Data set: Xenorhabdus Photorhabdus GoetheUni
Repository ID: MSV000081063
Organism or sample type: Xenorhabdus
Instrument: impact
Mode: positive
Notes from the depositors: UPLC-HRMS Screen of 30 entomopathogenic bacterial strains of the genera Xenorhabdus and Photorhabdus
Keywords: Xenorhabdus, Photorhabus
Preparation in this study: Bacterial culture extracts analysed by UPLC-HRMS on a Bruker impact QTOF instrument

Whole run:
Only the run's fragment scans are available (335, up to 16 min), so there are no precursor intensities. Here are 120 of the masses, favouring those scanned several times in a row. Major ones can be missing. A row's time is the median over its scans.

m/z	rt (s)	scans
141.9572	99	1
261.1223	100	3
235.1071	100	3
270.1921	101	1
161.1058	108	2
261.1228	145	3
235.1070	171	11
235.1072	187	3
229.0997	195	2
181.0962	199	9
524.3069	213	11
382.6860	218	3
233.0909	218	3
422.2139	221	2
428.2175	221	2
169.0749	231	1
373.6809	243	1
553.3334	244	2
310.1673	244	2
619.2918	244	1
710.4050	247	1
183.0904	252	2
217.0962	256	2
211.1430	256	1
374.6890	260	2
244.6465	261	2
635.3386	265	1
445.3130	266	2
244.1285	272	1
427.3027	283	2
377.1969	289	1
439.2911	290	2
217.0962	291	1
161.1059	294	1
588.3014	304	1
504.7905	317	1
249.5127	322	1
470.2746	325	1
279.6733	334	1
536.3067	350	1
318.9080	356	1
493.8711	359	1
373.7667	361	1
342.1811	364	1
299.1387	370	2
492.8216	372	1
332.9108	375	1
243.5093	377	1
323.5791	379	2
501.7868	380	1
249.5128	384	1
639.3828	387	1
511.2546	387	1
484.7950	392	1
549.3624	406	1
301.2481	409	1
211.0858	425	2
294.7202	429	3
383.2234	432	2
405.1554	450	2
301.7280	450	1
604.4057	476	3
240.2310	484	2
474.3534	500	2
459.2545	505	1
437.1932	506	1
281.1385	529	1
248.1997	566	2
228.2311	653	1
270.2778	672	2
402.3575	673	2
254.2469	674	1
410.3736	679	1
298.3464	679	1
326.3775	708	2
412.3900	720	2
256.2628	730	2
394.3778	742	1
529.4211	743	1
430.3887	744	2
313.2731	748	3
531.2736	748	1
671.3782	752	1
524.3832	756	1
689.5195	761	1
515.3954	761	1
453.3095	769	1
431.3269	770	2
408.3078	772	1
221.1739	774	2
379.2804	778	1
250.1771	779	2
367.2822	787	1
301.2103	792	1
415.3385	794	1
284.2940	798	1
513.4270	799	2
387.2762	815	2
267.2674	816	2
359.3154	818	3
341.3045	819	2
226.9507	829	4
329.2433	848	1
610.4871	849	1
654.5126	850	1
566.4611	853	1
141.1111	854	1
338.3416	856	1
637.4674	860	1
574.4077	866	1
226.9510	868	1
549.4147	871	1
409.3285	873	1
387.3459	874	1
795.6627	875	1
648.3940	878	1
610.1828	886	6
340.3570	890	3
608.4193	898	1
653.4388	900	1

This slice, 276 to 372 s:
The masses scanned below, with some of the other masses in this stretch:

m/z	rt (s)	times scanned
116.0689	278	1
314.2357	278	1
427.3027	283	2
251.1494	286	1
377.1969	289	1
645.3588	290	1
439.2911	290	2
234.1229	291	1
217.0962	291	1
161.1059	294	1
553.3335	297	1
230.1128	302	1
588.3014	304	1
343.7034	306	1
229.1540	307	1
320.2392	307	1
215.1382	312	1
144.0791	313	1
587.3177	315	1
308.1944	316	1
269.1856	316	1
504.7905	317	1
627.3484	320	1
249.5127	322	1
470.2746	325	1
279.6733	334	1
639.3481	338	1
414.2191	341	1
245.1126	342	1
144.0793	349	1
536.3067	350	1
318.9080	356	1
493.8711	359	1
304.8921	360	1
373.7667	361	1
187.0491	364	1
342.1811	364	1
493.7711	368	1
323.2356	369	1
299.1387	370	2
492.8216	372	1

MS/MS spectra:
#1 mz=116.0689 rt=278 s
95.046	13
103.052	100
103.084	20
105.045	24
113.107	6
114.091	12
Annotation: Best ion formula, uncertain: C5H10NO2+. May be an in-source fragment. Much of the strong signal is not assigned to this ion.

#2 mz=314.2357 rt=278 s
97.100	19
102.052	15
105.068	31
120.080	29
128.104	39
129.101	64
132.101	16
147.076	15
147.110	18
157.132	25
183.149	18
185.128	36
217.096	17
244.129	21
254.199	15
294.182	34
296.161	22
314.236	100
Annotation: Fragments with one fitting formula: 147.110 C6H15N2O2+, 97.100 C7H13+.

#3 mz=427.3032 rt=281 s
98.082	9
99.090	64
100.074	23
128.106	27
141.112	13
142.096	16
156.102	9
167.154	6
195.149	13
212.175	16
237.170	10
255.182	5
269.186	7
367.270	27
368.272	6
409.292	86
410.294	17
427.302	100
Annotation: [M+H]+ of C20H38N6O4. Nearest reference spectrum leupeptin, CC(=O)NC(CC(C)C)C(=O)NC(CC(C)C)C(=O)NC(C=O)CCCN=C(N)N; the fit is partial, so an isomer is as likely. Class: Organic acids and derivatives / Carboxylic acids and derivatives.
Fragment ions:
  99.090 = C5H11N2+
  100.074 = C5H10NO+
  128.106 = C7H14NO+
  141.112 = C6H13N4+
  142.096 = C6H12N3O+
  156.102 = C8H14NO2+
  167.154 = C10H19N2+
  195.149 = C11H19N2O+
  212.175 = C11H22N3O+
  237.170 = C12H21N4O+
  367.270 = C19H35N4O3+ loss of CH4N2O
  409.292 = C20H37N6O3+ loss of H2O
  427.302 = C20H39N6O4+ precursor

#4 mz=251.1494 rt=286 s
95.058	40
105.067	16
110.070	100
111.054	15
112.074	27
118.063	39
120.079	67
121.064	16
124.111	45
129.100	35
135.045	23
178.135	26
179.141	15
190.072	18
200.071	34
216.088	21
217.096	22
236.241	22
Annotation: Best ion formula, uncertain: C12H19N4O2+. Another ion of the same compound would help confirm this.
Fragment ions:
  95.058 = C5H7N2+
  105.067 = C8H9+
  110.070 = C5H8N3+
  111.054 = C5H7N2O+
  112.074 = C6H10NO+
  118.063 = C8H8N+
  120.079 = C8H10N+
  121.064 = C8H9O+
  124.111 = C8H14N+
  129.100 = C6H13N2O+
  135.045 = C8H7O2+

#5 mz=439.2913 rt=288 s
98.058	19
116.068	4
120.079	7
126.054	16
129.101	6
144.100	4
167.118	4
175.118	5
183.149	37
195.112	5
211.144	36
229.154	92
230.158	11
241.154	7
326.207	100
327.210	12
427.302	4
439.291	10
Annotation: Ion C22H39N4O5+, likely [M+H]+ of C22H38N4O5; structure open. Class: Polypeptides.
Fragment ions:
  98.058 = C5H8NO+
  120.079 = C8H10N+
  126.054 = C6H8NO2+
  129.101 = C6H13N2O+
  144.100 = C7H14NO2+
  167.118 = C9H15N2O+
  175.118 = C6H15N4O2+
  183.149 = C10H19N2O+
  195.112 = C10H15N2O2+
  211.144 = C11H19N2O2+
  229.154 = C11H21N2O3+
  241.154 = C12H21N2O3+
  439.291 = C22H39N4O5+ precursor
Candidates for C22H38N4O5 [M+H]+, with the chance of each:
  CC(C)CC(N)C(=O)N1CCCC1C(=O)N1CCCC1C(=O)NC(CC(C)C)C(=O)O (0.09)
  CCC(C)C(N)C(=O)N1CCCC1C(=O)N1CCCC1C(=O)NC(CC(C)C)C(=O)O (in silico) (0.07)
  CCC(C)C(NC(=O)C1CCCN1C(=O)C1CCCN1C(=O)C(N)CC(C)C)C(=O)O (in silico) (0.04)
  CCC(C)C(N)C(=O)N1CCCC1C(=O)N1CCCC1C(=O)NC(C(=O)O)C(C)CC (in silico) (0.04)
  other (0.76)

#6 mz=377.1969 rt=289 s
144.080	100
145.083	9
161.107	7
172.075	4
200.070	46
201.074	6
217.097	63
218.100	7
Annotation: Best ion formula, uncertain: C22H25N4O2+.
Fragment ions:
  144.080 = C10H10N+
  161.107 = C10H13N2+
  172.075 = C11H10NO+
  200.070 = C12H10NO2+
  217.097 = C12H13N2O2+

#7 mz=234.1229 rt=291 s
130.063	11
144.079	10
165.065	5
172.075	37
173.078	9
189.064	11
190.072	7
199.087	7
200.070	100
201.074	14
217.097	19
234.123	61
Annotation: Best ion formula, uncertain: C12H16N3O2+.

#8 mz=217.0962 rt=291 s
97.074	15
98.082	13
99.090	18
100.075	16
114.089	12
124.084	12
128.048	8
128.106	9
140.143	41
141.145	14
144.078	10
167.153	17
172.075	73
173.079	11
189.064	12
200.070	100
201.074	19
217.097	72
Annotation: Best ion formula, uncertain: C12H13N2O2+.
Fragment ions:
  97.074 = C5H9N2+
  128.048 = C9H6N+ loss of C3H7NO2
  144.078 = C10H10N+ loss of C2H3NO2
  172.075 = C11H10NO+ loss of CH3NO
  189.064 = C10H9N2O2+ loss of C2H4
  200.070 = C12H10NO2+ loss of NH3
  217.097 = C12H13N2O2+ precursor

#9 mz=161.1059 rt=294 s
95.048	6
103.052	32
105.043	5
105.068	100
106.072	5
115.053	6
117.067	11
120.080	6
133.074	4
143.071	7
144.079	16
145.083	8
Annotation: Ion C10H13N2+, likely [M+H]+ of C10H12N2; structure open.
Fragment ions:
  103.052 = C8H7+ loss of C2H6N2
  105.043 = C6H5N2+ loss of C4H8
  105.068 = C8H9+ loss of C2H4N2
  115.053 = C9H7+ loss of CH6N2
  120.080 = C8H10N+ loss of C2H3N
  133.074 = C8H9N2+ loss of C2H4
  144.079 = C10H10N+ loss of NH3

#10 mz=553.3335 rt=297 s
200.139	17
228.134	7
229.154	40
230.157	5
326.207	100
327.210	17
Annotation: [M+H]+ of C26H44N6O7; a weak lead is CCC(C)C(NC(=O)C(N)CC(N)=O)C(=O)N1CCCC1C(=O)N1CCCC1C(=O)NC(CC(C)C)C(=O)O or something close to it. Class: Polypeptides. A better scan would help confirm this.
Fragment ions:
  200.139 = C9H18N3O2+
  228.134 = C10H18N3O3+
  229.154 = C11H21N2O3+
Candidates for C26H44N6O7 [M+H]+, with the chance of each:
  CCC(C)C(NC(=O)C(N)CC(N)=O)C(=O)N1CCCC1C(=O)N1CCCC1C(=O)NC(CC(C)C)C(=O)O (0.28)
  CCC(C)C(NC(=O)C1CCCN1C(=O)C1CCCN1C(=O)C(NC(=O)C(N)CC(N)=O)C(C)CC)C(=O)O (in silico) (0.08)
  other (0.64)

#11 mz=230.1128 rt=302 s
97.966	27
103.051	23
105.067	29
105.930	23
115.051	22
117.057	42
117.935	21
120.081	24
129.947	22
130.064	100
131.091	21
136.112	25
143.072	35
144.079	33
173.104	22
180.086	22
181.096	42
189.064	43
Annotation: Fragments with one fitting formula: 136.112 C9H14N+.

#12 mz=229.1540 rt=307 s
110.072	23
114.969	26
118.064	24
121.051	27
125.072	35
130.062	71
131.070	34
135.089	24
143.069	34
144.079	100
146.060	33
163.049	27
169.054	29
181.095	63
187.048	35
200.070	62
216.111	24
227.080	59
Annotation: Best ion formula, uncertain: C11H21N2O3+. May be an in-source fragment. Much of the strong signal is not assigned to this ion.

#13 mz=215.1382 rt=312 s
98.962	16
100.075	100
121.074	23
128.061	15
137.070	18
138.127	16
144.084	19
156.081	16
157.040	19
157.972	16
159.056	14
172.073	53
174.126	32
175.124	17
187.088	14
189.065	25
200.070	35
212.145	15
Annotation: No confident match or formula.

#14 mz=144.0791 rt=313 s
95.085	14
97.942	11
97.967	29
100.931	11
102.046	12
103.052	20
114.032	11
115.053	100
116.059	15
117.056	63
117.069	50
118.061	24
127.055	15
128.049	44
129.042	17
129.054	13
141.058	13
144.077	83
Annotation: Formula candidates: C10H10N+, score 0.89. Assuming C10H10N+: assigned product ions: 128.049 C9H6N+, 117.069 C9H9+, 115.053 C9H7+, 103.052 C8H7+. Precursor loses HCN to 117.069.

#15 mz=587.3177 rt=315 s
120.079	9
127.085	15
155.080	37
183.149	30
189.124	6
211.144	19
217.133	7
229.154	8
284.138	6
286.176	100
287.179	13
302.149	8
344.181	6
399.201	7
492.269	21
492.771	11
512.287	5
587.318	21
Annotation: Ion C29H43N6O7+, likely [M+H]+ of C29H42N6O7; structure open. Class: Polypeptides. A better scan would help confirm this.
Fragment ions:
  120.079 = C8H10N+
  127.085 = C6H11N2O+
  155.080 = C7H11N2O2+
  183.149 = C10H19N2O+
  217.133 = C13H17N2O+
  229.154 = C11H21N2O3+
  492.269 = C25H38N3O7+ loss of C4H5N3
  512.287 = C27H38N5O5+ loss of C2H5NO2
  587.318 = C29H43N6O7+ precursor
Candidates for C29H42N6O7 [M+H]+, with the chance of each:
  CC(C)CC(NC(=O)C1CCCN1C(=O)C(Cc1ccccc1)NC(=O)C1CCCN1C(=O)CN)C(=O)NCC(=O)O (in silico) (0.10)
  CCC(C)C(NC(=O)C1CCCN1C(=O)C(Cc1ccccc1)NC(=O)C1CCCN1C(=O)CN)C(=O)NCC(=O)O (in silico) (0.05)
  other (0.85)

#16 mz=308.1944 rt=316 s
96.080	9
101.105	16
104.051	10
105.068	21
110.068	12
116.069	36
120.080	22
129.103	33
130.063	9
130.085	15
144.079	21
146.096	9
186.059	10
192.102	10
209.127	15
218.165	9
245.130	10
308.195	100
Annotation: Formula candidates: C16H26N3O3+, score 0.44. Fragments with one fitting formula: 146.096 C10H12N+, 129.103 C6H13N2O+, 116.069 C5H10NO2+, 101.105 C5H13N2+.

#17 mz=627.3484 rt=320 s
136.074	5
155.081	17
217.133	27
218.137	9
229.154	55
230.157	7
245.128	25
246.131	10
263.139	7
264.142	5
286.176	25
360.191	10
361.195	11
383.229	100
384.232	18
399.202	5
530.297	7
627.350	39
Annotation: [M+H]+ of C32H46N6O7; a weak lead is Isoleucine, L-prolyl-phenylalanyl-prolylglycyl-prolyl-, CCC(C)C(NC(=O)C1CCCN1C(=O)CNC(=O)C1CCCN1C(=O)C(Cc1ccccc1)NC(=O)C1CCCN1)C(=O)O or something close to it. Class: Polypeptides.
Fragment ions:
  136.074 = C8H10NO+
  155.081 = C7H11N2O2+
  217.133 = C13H17N2O+
  399.202 = C21H27N4O4+
  530.297 = C27H40N5O6+ loss of C5H7NO
  627.350 = C32H47N6O7+ precursor

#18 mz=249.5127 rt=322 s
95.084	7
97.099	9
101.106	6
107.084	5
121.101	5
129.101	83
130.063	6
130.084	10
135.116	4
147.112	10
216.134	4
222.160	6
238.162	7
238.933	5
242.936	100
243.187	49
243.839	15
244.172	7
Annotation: Unassigned.

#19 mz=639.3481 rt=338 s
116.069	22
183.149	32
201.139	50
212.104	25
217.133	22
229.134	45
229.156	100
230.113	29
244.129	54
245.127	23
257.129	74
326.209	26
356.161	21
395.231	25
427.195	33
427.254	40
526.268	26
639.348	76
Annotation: Ion C33H47N6O7+, likely [M+H]+ of C33H46N6O7; structure open. A better scan would help confirm this.
Fragment ions:
  116.069 = C5H10NO2+
  183.149 = C10H19N2O+
  201.139 = C13H17N2+
  212.104 = C14H14NO+
  217.133 = C13H17N2O+
  229.134 = C14H17N2O+
  229.156 = C16H21O+
  245.127 = C14H17N2O2+
  326.209 = C21H28NO2+
  526.268 = C32H36N3O4+
  639.348 = C33H47N6O7+ precursor

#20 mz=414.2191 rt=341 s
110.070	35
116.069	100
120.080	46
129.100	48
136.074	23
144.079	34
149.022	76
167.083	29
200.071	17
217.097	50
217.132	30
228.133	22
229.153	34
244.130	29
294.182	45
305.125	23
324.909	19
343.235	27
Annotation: Fragments with one fitting formula: 116.069 C5H10NO2+.

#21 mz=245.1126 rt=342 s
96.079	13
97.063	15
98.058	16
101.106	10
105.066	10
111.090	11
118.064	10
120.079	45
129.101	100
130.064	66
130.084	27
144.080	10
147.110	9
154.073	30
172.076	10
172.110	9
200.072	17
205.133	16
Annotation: Formula candidates: C10H17N2O5+, score 0.44. Fragments with one fitting formula: 147.110 C6H15N2O2+, 144.080 C10H10N+, 101.106 C5H13N2+.

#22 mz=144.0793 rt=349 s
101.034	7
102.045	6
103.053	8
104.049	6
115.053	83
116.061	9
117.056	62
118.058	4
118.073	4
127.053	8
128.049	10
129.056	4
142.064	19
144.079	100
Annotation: Composition C10H10N+; not identified further. Class: Indoles and derivatives.
Fragment ions:
  103.053 = C8H7+ loss of C2H3N
  104.049 = C7H6N+ loss of C3H4
  115.053 = C9H7+ loss of CH3N
  127.053 = C10H7+ loss of NH3
  128.049 = C9H6N+ loss of CH4
  144.079 = C10H10N+ precursor

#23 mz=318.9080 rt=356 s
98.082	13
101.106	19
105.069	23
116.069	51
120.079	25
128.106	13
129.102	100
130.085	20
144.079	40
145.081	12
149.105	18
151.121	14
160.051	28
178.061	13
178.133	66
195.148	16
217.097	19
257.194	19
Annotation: Fragments with one fitting formula: 116.069 C5H10NO2+, 101.106 C5H13N2+.

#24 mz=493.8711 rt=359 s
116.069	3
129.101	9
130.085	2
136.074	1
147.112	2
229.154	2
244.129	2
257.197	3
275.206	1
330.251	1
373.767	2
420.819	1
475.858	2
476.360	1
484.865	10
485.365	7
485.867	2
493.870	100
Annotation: Precursor loses H2O to 475.858. Fragments with one fitting formula: 116.069 C5H10NO2+.

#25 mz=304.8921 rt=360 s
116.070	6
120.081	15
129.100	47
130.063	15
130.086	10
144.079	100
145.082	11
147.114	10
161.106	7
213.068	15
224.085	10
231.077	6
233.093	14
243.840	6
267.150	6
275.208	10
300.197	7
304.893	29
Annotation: Not annotated.

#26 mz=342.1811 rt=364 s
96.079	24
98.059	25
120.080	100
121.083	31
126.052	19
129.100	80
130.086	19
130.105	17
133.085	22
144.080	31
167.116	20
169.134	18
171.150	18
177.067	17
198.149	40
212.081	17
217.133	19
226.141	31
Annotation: Formula candidates: C19H24N3O3+, score 0.19. Fragments with one fitting formula: 171.150 C9H19N2O+.

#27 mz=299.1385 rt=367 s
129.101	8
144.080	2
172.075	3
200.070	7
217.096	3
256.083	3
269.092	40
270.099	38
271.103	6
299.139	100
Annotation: Formula candidates: C17H19N2O3+, score 0.76. The first would be C17H18N2O3 as [M+H]+. Assuming C17H19N2O3+: peaks explained: 269.092 C15H13N2O3+, 217.096 C12H13N2O2+, 200.070 C12H10NO2+, 172.075 C11H10NO+, 144.080 C10H10N+, 129.101 C6H13N2O+.

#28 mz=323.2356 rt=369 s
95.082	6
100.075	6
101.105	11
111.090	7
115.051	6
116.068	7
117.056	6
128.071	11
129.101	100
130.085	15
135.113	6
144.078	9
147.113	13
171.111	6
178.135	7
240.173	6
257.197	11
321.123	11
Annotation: Fragments with one fitting formula: 116.068 C5H10NO2+, 101.105 C5H13N2+.

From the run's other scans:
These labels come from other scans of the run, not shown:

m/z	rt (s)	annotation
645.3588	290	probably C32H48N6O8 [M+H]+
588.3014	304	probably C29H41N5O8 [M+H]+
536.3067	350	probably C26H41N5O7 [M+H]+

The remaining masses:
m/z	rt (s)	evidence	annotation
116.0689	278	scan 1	tentatively C5H10NO2+ (the spectrum may be mixed)
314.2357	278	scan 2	not assigned
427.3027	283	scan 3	tentatively leupeptin or an isomer, C20H38N6O4 [M+H]+
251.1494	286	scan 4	tentatively C12H19N4O2+
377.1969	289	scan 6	tentatively C22H25N4O2+
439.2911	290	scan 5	probably C22H38N4O5 [M+H]+
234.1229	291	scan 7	tentatively C12H16N3O2+
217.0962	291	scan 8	tentatively C12H13N2O2+
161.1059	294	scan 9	probably C10H12N2 [M+H]+
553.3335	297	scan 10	tentatively CCC(C)C(NC(=O)C(N)CC(N)=O)C(=O)N1CCCC1C(=O)N1CCCC1C(=O)NC(CC(C)C)C(=O)O or an isomer, C26H44N6O7 [M+H]+
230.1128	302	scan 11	not assigned
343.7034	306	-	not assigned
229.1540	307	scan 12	tentatively C11H21N2O3+ (the spectrum may be mixed)
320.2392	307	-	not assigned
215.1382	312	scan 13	not assigned
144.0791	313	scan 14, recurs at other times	not assigned (perhaps background, or a peak's tail)
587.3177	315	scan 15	probably C29H42N6O7 [M+H]+
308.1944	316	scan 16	not assigned
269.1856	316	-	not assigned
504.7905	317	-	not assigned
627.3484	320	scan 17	tentatively Isoleucine, L-prolyl-phenylalanyl-prolylglycyl-prolyl- or an isomer, C32H46N6O7 [M+H]+
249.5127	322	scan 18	not assigned
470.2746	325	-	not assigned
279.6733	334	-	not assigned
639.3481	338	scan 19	probably C33H46N6O7 [M+H]+
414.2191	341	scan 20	not assigned
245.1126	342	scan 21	not assigned
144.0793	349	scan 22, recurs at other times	C10H10N+ (perhaps background, or a peak's tail)
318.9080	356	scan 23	not assigned
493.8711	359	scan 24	not assigned
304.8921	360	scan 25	not assigned
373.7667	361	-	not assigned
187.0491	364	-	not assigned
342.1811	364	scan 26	not assigned
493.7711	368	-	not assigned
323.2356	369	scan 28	not assigned
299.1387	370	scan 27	not assigned
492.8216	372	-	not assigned